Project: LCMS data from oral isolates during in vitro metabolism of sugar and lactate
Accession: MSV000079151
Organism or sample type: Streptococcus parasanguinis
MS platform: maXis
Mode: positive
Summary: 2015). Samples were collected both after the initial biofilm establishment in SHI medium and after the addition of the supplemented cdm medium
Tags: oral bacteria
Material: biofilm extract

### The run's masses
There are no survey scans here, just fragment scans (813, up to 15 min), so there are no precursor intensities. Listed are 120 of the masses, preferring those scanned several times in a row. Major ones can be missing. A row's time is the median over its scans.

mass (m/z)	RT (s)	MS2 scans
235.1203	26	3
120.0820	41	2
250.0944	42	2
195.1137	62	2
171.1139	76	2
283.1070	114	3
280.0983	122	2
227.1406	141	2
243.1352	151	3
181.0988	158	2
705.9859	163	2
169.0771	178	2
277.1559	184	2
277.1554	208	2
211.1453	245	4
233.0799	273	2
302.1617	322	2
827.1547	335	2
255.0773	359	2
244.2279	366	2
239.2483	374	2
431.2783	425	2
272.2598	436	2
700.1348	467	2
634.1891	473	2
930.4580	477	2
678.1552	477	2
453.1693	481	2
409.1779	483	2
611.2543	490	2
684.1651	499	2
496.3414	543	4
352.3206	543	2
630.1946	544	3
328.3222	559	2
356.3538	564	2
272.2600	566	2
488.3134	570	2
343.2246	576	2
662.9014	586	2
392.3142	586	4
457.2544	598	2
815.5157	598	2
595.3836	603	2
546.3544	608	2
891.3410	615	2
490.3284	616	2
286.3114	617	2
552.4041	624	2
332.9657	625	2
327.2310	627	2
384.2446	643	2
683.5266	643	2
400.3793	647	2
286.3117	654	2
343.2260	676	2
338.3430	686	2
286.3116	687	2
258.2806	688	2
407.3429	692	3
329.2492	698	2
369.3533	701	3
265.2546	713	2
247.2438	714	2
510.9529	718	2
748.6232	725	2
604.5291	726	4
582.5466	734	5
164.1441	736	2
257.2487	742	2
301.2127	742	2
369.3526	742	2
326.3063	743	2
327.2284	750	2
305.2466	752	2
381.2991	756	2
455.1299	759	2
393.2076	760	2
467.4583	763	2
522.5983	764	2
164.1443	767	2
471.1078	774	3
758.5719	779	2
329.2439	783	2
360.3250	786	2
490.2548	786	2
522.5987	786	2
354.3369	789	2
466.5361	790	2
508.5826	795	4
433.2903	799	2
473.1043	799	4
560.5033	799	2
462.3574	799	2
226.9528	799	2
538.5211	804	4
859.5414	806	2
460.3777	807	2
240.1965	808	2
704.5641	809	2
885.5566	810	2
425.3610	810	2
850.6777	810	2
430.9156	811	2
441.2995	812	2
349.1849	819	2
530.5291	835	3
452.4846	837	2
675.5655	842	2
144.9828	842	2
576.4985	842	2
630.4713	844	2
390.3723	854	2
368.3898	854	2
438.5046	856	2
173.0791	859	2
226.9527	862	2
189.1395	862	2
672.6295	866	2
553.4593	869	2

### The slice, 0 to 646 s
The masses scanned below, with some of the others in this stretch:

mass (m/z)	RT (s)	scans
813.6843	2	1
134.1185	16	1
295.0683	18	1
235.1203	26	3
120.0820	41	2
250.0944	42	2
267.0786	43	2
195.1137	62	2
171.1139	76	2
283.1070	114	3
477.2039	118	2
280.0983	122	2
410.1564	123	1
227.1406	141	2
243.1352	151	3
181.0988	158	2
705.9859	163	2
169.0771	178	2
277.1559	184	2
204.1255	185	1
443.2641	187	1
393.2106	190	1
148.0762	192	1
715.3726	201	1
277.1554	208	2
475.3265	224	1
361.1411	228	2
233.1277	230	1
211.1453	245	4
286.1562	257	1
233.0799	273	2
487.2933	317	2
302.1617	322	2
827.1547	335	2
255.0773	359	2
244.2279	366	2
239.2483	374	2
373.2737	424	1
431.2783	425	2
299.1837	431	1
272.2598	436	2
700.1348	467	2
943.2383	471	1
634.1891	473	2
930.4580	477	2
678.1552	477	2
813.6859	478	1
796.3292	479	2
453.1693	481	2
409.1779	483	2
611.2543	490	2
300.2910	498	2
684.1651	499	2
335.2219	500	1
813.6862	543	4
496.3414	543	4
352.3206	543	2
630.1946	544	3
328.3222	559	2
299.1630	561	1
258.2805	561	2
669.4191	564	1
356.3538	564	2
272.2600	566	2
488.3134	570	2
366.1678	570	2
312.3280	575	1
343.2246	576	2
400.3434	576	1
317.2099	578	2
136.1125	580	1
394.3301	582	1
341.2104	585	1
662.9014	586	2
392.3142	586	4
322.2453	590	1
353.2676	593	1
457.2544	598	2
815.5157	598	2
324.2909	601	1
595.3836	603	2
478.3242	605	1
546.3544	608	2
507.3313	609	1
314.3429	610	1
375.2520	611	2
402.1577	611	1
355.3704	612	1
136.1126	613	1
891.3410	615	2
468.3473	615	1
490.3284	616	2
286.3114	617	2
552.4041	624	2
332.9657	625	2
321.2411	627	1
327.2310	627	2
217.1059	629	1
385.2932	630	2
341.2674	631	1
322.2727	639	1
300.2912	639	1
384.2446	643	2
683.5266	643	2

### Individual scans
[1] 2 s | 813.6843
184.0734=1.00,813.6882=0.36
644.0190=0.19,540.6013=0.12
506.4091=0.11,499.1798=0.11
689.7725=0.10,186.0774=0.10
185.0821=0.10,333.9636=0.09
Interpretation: [M+H]+ of SM 42:2;O2, C47H93N2O6P (rule-based lipid annotation). Sum composition; the individual chains are not resolved.

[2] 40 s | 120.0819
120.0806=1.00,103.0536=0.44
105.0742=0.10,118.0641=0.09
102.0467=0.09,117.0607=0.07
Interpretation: Composition C8H10N+; not identified further.

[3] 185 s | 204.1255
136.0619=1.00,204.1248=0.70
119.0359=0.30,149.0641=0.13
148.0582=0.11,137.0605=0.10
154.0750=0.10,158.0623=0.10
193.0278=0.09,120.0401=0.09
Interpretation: Fragments: 136.0619 C5H6N5+, 119.0359 C5H3N4+. Ion C10H14N5+, likely [M+H]+ of C10H13N5; structure open. Likely class: Imidazopyrimidines.

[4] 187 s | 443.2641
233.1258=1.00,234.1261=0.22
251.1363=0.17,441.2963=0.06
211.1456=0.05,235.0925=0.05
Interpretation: Composition C22H36N4NaO4+; not identified further.

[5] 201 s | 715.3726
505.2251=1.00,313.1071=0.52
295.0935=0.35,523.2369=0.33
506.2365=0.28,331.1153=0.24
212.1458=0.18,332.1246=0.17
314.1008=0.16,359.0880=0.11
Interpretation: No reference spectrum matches. No confident formula.

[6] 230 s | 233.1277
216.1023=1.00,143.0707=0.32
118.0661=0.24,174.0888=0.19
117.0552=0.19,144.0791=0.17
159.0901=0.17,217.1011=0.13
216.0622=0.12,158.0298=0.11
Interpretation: Fragment formulas: 216.1023 C13H14NO2+, 159.0901 C10H11N2+, 144.0791 C10H10N+, 118.0661 C8H8N+. Ion formula probably C13H17N2O2+.
Structure candidates for C13H16N2O2 [M+H]+, most likely first:
- Tryptophan ethyl ester, CCOC(=O)C(N)Cc1c[nH]c2ccccc12 (19%)
- something else (81%)

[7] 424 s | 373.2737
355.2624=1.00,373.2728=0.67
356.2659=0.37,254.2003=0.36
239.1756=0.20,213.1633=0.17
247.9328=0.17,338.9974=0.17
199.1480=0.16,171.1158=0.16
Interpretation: Assigned ions: 355.2624 C24H35O2+, 213.1633 C16H21+, 199.1480 C15H19+, 171.1158 C13H15+. Composition C24H37O3+; not identified further. Likely class: Steroids and steroid derivatives.

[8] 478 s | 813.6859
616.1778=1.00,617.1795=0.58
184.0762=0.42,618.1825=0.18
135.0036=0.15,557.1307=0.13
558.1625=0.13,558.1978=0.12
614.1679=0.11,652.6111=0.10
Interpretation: Ion formula probably C47H94N2O6P+. Much of the strong signal is not assigned to this ion.

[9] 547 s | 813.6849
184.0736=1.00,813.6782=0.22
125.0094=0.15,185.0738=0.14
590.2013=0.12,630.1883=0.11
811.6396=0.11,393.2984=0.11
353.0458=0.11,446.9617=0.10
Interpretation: Level 3: SM 42:2;O2 | C47H93N2O6P | [M+H]+.

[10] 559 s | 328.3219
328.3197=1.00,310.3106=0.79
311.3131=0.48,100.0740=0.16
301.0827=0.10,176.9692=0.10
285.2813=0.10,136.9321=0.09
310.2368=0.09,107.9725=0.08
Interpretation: Fragments: 310.3106 C20H40NO+, 100.0740 C5H10NO+. Composition C20H42NO2+; not identified further.

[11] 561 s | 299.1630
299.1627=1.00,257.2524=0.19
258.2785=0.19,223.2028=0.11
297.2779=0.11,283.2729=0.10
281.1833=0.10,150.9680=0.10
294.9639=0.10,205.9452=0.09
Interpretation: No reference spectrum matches. No confident formula.

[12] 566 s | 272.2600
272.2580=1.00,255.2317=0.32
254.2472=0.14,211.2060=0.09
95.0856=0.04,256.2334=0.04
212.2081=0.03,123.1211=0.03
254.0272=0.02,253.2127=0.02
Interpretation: Assigned ions: 255.2317 C16H31O2+, 254.2472 C16H32NO+, 211.2060 C14H27O+. [M+H]+ of C16H33NO2; a weak lead is Myristoyl Ethanolamide, CCCCCCCCCCCCCC(=O)NCCO or something close to it.
Structure candidates for C16H33NO2 [M+H]+, most likely first:
- Myristoyl Ethanolamide, CCCCCCCCCCCCCC(=O)NCCO (31%)
- something else (69%)

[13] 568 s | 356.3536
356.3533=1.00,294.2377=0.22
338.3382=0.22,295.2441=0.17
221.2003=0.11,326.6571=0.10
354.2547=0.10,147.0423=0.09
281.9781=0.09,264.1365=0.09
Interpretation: Ion formula probably C22H46NO2+.

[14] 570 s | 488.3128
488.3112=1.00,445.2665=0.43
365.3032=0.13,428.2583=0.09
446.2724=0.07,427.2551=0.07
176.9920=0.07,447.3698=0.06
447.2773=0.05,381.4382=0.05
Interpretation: Assigned product ions: 445.2665 C21H43NaO6P+, 365.3032 C21H42NaO3+. Tentatively the lipid LPE O-18:1 (C23H48NO6P, [M+Na]+).

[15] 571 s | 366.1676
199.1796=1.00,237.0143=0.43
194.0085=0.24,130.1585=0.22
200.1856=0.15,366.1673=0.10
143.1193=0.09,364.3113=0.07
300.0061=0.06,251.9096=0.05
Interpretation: Fragment formulas: 237.0143 C10H9N2OS2+, 199.1796 C11H23N2O+, 194.0085 C9H8NS2+, 130.1585 C8H20N+. Ion C18H28N3OS2+, likely [M+H]+ of C18H27N3OS2; structure open. Likely class: Benzothiazoles.

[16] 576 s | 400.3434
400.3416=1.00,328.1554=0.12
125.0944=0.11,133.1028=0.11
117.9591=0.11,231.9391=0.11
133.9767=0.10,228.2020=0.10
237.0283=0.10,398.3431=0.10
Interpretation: Ion formula probably C23H46NO4+.

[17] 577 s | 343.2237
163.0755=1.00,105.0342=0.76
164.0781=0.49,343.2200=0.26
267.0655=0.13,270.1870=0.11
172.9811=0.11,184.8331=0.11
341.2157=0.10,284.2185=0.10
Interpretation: [M+Na]+ of C20H32O3; best candidate, uncertain: Grindelic acid, CC1=CCC2C(C)(C)CCCC2(C)C12CCC(C)(CC(=O)O)O2. A better scan would help confirm this.
Structure candidates for C20H32O3 [M+Na]+, most likely first:
- Grindelic acid, CC1=CCC2C(C)(C)CCCC2(C)C12CCC(C)(CC(=O)O)O2 (54%)
- something else (46%)

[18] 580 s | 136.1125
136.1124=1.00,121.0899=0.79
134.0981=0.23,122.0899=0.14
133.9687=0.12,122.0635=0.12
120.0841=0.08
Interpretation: Composition C9H14N+; not identified further. A better scan would help confirm this.

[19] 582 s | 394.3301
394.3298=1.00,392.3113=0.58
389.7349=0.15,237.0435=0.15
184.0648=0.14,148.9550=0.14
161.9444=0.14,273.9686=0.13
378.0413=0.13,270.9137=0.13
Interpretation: Composition C22H45NNaO3+; not identified further. This ion alone may not settle the call. Much of the strong signal is not assigned to this ion.

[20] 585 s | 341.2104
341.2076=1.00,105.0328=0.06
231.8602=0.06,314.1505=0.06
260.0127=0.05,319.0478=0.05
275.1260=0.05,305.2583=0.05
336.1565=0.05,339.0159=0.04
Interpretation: Ion formula probably C22H29O3+. A better scan would help confirm this.

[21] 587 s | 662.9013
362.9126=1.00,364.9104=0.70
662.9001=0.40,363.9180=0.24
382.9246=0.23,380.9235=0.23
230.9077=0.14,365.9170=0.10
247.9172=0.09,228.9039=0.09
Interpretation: Likely inorganic or metal-containing ion. A better scan would help confirm this.

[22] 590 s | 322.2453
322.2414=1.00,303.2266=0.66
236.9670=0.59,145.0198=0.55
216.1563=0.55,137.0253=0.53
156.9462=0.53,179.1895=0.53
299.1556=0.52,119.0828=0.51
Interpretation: Ion formula probably C20H33O3+. What was isolated is the M+1 isotope of that ion.

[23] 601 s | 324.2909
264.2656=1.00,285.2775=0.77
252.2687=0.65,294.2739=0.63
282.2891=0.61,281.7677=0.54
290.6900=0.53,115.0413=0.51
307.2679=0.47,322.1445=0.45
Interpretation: Peaks explained: 285.2775 C18H37O2+, 264.2656 C18H34N+. Ion formula probably C20H38NO2+.

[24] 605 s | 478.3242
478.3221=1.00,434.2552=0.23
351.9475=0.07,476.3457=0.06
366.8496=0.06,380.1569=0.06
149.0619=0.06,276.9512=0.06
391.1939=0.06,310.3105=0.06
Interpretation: Ion formula probably C33H40N3+.

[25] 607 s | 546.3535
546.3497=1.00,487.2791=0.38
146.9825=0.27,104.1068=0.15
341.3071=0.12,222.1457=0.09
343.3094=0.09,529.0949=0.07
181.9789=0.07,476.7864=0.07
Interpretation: Assigned product ions: 487.2791 C23H45NaO7P+, 222.1457 C11H21NNaO2+, 104.1068 C5H14NO+. Tentatively the lipid LPC 18:0 (C26H54NO7P, [M+Na]+).

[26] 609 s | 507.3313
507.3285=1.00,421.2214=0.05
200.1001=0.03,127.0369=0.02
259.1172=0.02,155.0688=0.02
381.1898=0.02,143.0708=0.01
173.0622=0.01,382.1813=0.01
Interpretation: Ion formula probably C29H47O7+.

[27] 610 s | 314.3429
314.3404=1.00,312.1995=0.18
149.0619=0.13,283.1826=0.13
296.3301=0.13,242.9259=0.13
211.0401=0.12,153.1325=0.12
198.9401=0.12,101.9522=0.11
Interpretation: Ion formula probably C20H44NO+. A better scan would help confirm this. Much of the strong signal is not assigned to this ion.

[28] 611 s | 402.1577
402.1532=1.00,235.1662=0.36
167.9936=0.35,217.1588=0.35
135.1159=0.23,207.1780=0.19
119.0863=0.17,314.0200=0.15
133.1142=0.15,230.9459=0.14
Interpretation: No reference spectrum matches. Ranked ion formulas (unconfirmed): C18H28NO7S+ 0.10.

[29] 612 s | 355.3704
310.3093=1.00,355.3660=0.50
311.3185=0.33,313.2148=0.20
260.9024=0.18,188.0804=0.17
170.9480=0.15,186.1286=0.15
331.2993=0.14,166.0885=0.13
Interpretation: Ion formula probably C22H47N2O+.

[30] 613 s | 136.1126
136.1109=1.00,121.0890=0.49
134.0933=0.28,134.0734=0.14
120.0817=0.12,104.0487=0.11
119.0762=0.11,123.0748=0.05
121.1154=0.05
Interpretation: Composition C9H14N+; not identified further. A better scan would help confirm this.

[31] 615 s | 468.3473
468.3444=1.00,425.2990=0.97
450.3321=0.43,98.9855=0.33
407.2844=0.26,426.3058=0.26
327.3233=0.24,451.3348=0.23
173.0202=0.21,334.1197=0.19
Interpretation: Composition C23H51NO6P+; not identified further. A better scan would help confirm this.

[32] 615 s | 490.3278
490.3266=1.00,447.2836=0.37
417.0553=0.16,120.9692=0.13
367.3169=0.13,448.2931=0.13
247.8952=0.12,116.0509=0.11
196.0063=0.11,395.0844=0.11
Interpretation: Composition C23H50NNaO6P+; not identified further. A better scan would help confirm this.

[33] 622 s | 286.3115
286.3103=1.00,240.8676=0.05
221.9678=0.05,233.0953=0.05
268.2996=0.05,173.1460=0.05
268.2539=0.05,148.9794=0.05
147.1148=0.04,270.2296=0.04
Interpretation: Ion formula probably C18H40NO+. A better scan would help confirm this.

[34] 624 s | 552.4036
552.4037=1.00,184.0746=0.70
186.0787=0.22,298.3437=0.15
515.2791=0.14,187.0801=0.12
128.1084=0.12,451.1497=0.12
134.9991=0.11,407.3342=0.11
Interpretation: Composition C28H59NO7P+; not identified further. A better scan would help confirm this.

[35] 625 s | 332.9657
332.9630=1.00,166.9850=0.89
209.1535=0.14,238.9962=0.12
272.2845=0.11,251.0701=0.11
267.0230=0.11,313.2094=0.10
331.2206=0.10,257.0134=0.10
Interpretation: Likely inorganic or metal-containing ion. A better scan would help confirm this.

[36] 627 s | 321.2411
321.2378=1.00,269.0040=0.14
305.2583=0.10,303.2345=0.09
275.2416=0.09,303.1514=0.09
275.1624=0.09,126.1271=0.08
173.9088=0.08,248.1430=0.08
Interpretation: Ion formula probably C20H33O3+. A better scan would help confirm this.

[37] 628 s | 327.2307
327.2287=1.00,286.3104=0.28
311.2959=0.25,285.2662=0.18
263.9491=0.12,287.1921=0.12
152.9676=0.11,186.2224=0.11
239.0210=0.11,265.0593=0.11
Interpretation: Composition C20H32NaO2+; not identified further. This ion alone may not settle the call.

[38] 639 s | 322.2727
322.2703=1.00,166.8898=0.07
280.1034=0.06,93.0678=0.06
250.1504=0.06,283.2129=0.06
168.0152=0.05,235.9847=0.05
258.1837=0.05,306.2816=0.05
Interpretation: Ion formula probably C20H36NO2+. A better scan would help confirm this.

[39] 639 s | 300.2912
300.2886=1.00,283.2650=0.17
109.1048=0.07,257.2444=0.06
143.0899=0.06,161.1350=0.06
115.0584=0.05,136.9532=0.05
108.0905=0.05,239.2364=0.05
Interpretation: Fragments: 283.2650 C18H35O2+, 257.2444 C16H33O2+. Composition C18H38NO2+; not identified further.

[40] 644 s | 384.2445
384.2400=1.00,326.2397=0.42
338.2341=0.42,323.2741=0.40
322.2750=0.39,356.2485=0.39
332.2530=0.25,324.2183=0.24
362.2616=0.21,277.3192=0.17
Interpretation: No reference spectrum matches. No confident formula. Mass differences fit CO to 356.2485, CH2O2 to 338.2341, C2H4O2 to 324.2183.

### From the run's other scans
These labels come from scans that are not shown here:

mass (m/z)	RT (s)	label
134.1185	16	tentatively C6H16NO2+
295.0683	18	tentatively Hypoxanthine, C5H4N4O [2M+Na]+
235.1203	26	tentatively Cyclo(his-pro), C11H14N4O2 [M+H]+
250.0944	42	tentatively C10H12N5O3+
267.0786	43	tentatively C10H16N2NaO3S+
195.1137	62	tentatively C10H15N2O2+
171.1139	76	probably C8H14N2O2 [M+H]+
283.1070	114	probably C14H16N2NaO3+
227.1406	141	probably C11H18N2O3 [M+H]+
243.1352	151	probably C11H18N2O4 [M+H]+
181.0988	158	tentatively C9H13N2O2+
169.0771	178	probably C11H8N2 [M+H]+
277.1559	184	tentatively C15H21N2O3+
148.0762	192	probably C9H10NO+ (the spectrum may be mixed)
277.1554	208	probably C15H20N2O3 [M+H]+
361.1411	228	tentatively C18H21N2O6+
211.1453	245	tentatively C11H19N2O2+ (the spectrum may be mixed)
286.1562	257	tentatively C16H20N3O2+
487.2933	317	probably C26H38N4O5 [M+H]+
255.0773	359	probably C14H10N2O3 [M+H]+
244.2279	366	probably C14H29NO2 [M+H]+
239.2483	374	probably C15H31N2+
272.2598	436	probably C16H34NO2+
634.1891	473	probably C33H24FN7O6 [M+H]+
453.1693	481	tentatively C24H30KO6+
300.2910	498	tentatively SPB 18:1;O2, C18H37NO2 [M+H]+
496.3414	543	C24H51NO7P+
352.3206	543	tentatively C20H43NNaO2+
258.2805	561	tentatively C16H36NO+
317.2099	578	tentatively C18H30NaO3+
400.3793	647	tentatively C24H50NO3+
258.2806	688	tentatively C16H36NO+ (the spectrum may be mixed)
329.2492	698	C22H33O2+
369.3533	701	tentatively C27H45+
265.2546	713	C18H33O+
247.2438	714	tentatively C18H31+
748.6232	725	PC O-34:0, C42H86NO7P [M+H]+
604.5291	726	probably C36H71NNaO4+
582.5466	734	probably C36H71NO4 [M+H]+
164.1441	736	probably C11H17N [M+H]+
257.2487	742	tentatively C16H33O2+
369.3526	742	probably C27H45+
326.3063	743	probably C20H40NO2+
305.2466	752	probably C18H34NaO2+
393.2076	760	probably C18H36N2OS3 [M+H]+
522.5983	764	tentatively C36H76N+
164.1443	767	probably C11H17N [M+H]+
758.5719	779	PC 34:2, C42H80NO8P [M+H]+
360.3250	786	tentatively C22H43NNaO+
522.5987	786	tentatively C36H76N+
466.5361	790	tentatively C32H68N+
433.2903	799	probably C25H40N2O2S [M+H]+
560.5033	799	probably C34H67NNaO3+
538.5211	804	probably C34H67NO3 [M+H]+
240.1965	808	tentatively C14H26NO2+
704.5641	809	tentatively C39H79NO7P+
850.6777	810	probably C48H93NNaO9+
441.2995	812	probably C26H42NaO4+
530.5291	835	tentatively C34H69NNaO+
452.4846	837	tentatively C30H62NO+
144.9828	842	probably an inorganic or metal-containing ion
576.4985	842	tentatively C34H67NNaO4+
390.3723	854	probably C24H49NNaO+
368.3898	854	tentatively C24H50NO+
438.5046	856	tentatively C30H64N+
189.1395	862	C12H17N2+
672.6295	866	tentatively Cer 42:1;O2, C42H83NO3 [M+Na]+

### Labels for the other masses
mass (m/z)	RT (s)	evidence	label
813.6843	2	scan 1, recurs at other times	SM 42:2;O2, C47H93N2O6P [M+H]+ (perhaps background, or a peak's tail)
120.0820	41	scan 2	C8H10N+
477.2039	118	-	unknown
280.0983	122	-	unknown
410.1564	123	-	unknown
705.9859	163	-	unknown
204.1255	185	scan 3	probably C10H13N5 [M+H]+
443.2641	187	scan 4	C22H36N4NaO4+
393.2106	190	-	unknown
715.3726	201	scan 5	unknown
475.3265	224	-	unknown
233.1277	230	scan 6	tentatively C13H17N2O2+
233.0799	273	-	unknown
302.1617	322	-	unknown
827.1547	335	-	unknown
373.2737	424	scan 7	C24H37O3+
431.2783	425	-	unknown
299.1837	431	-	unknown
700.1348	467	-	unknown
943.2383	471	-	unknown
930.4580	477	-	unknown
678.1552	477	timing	probably [M+2Na-H]+ of the molecule that gives 634.1891 (C33H24FN7O6)
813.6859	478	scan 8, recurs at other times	tentatively C47H94N2O6P+ (the spectrum may be mixed) (perhaps background, or a peak's tail)
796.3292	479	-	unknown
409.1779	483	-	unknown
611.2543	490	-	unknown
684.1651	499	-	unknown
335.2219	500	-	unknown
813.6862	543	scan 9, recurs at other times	SM 42:2;O2, C47H93N2O6P [M+H]+ (perhaps background, or a peak's tail)
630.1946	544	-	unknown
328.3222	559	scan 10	C20H42NO2+
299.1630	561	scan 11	unknown
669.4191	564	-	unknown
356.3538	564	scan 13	tentatively C22H46NO2+
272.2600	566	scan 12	tentatively Myristoyl Ethanolamide or an isomer, C16H33NO2 [M+H]+
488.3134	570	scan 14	tentatively LPE O-18:1, C23H48NO6P [M+Na]+
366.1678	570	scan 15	probably C18H27N3OS2 [M+H]+
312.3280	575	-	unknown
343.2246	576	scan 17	tentatively Grindelic acid, C20H32O3 [M+Na]+
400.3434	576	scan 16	tentatively C23H46NO4+
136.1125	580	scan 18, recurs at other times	probably C9H14N+ (perhaps background, or a peak's tail)
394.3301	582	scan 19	probably C22H45NNaO3+ (the spectrum may be mixed)
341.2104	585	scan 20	tentatively C22H29O3+
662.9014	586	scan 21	probably an inorganic or metal-containing ion
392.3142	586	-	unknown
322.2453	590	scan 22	perhaps an isotope peak of C20H33O3+
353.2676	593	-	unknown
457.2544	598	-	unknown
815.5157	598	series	likely an ethoxylated polymer, in a series with steps of C2H4O
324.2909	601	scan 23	tentatively C20H38NO2+
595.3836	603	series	likely an ethoxylated polymer, in a series with steps of C2H4O
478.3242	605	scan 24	tentatively C33H40N3+
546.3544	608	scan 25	tentatively LPC 18:0, C26H54NO7P [M+Na]+
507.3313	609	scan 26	tentatively C29H47O7+, in a PEG-type series, so probably a contaminant
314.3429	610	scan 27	tentatively C20H44NO+ (the spectrum may be mixed)
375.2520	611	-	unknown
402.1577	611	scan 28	unknown
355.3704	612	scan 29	tentatively C22H47N2O+
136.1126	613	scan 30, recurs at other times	probably C9H14N+ (perhaps background, or a peak's tail)
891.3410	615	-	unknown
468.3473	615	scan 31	probably C23H51NO6P+
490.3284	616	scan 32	probably C23H50NNaO6P+
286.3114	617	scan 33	tentatively C18H40NO+
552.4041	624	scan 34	probably C28H59NO7P+
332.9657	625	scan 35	probably an inorganic or metal-containing ion
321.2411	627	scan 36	tentatively C20H33O3+
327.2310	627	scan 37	probably C20H32NaO2+
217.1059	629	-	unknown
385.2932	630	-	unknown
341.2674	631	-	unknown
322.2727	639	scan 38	tentatively C20H36NO2+
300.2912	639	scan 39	probably C18H38NO2+
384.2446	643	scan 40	unknown
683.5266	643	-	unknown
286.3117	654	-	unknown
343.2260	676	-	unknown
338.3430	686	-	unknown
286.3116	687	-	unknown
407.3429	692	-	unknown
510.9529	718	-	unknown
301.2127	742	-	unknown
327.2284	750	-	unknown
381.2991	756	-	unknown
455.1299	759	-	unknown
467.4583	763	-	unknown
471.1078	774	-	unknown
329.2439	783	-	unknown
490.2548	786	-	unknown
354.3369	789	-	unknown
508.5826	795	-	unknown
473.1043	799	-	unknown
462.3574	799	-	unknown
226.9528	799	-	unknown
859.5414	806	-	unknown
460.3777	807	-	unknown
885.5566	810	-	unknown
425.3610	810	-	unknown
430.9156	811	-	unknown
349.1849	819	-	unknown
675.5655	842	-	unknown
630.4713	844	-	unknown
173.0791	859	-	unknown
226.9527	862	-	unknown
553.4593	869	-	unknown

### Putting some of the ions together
- At 473 s, 2 masses probably come from one molecule, C33H24FN7O6: 634.1891 [M+H]+ and 678.1552 [M+2Na-H]+.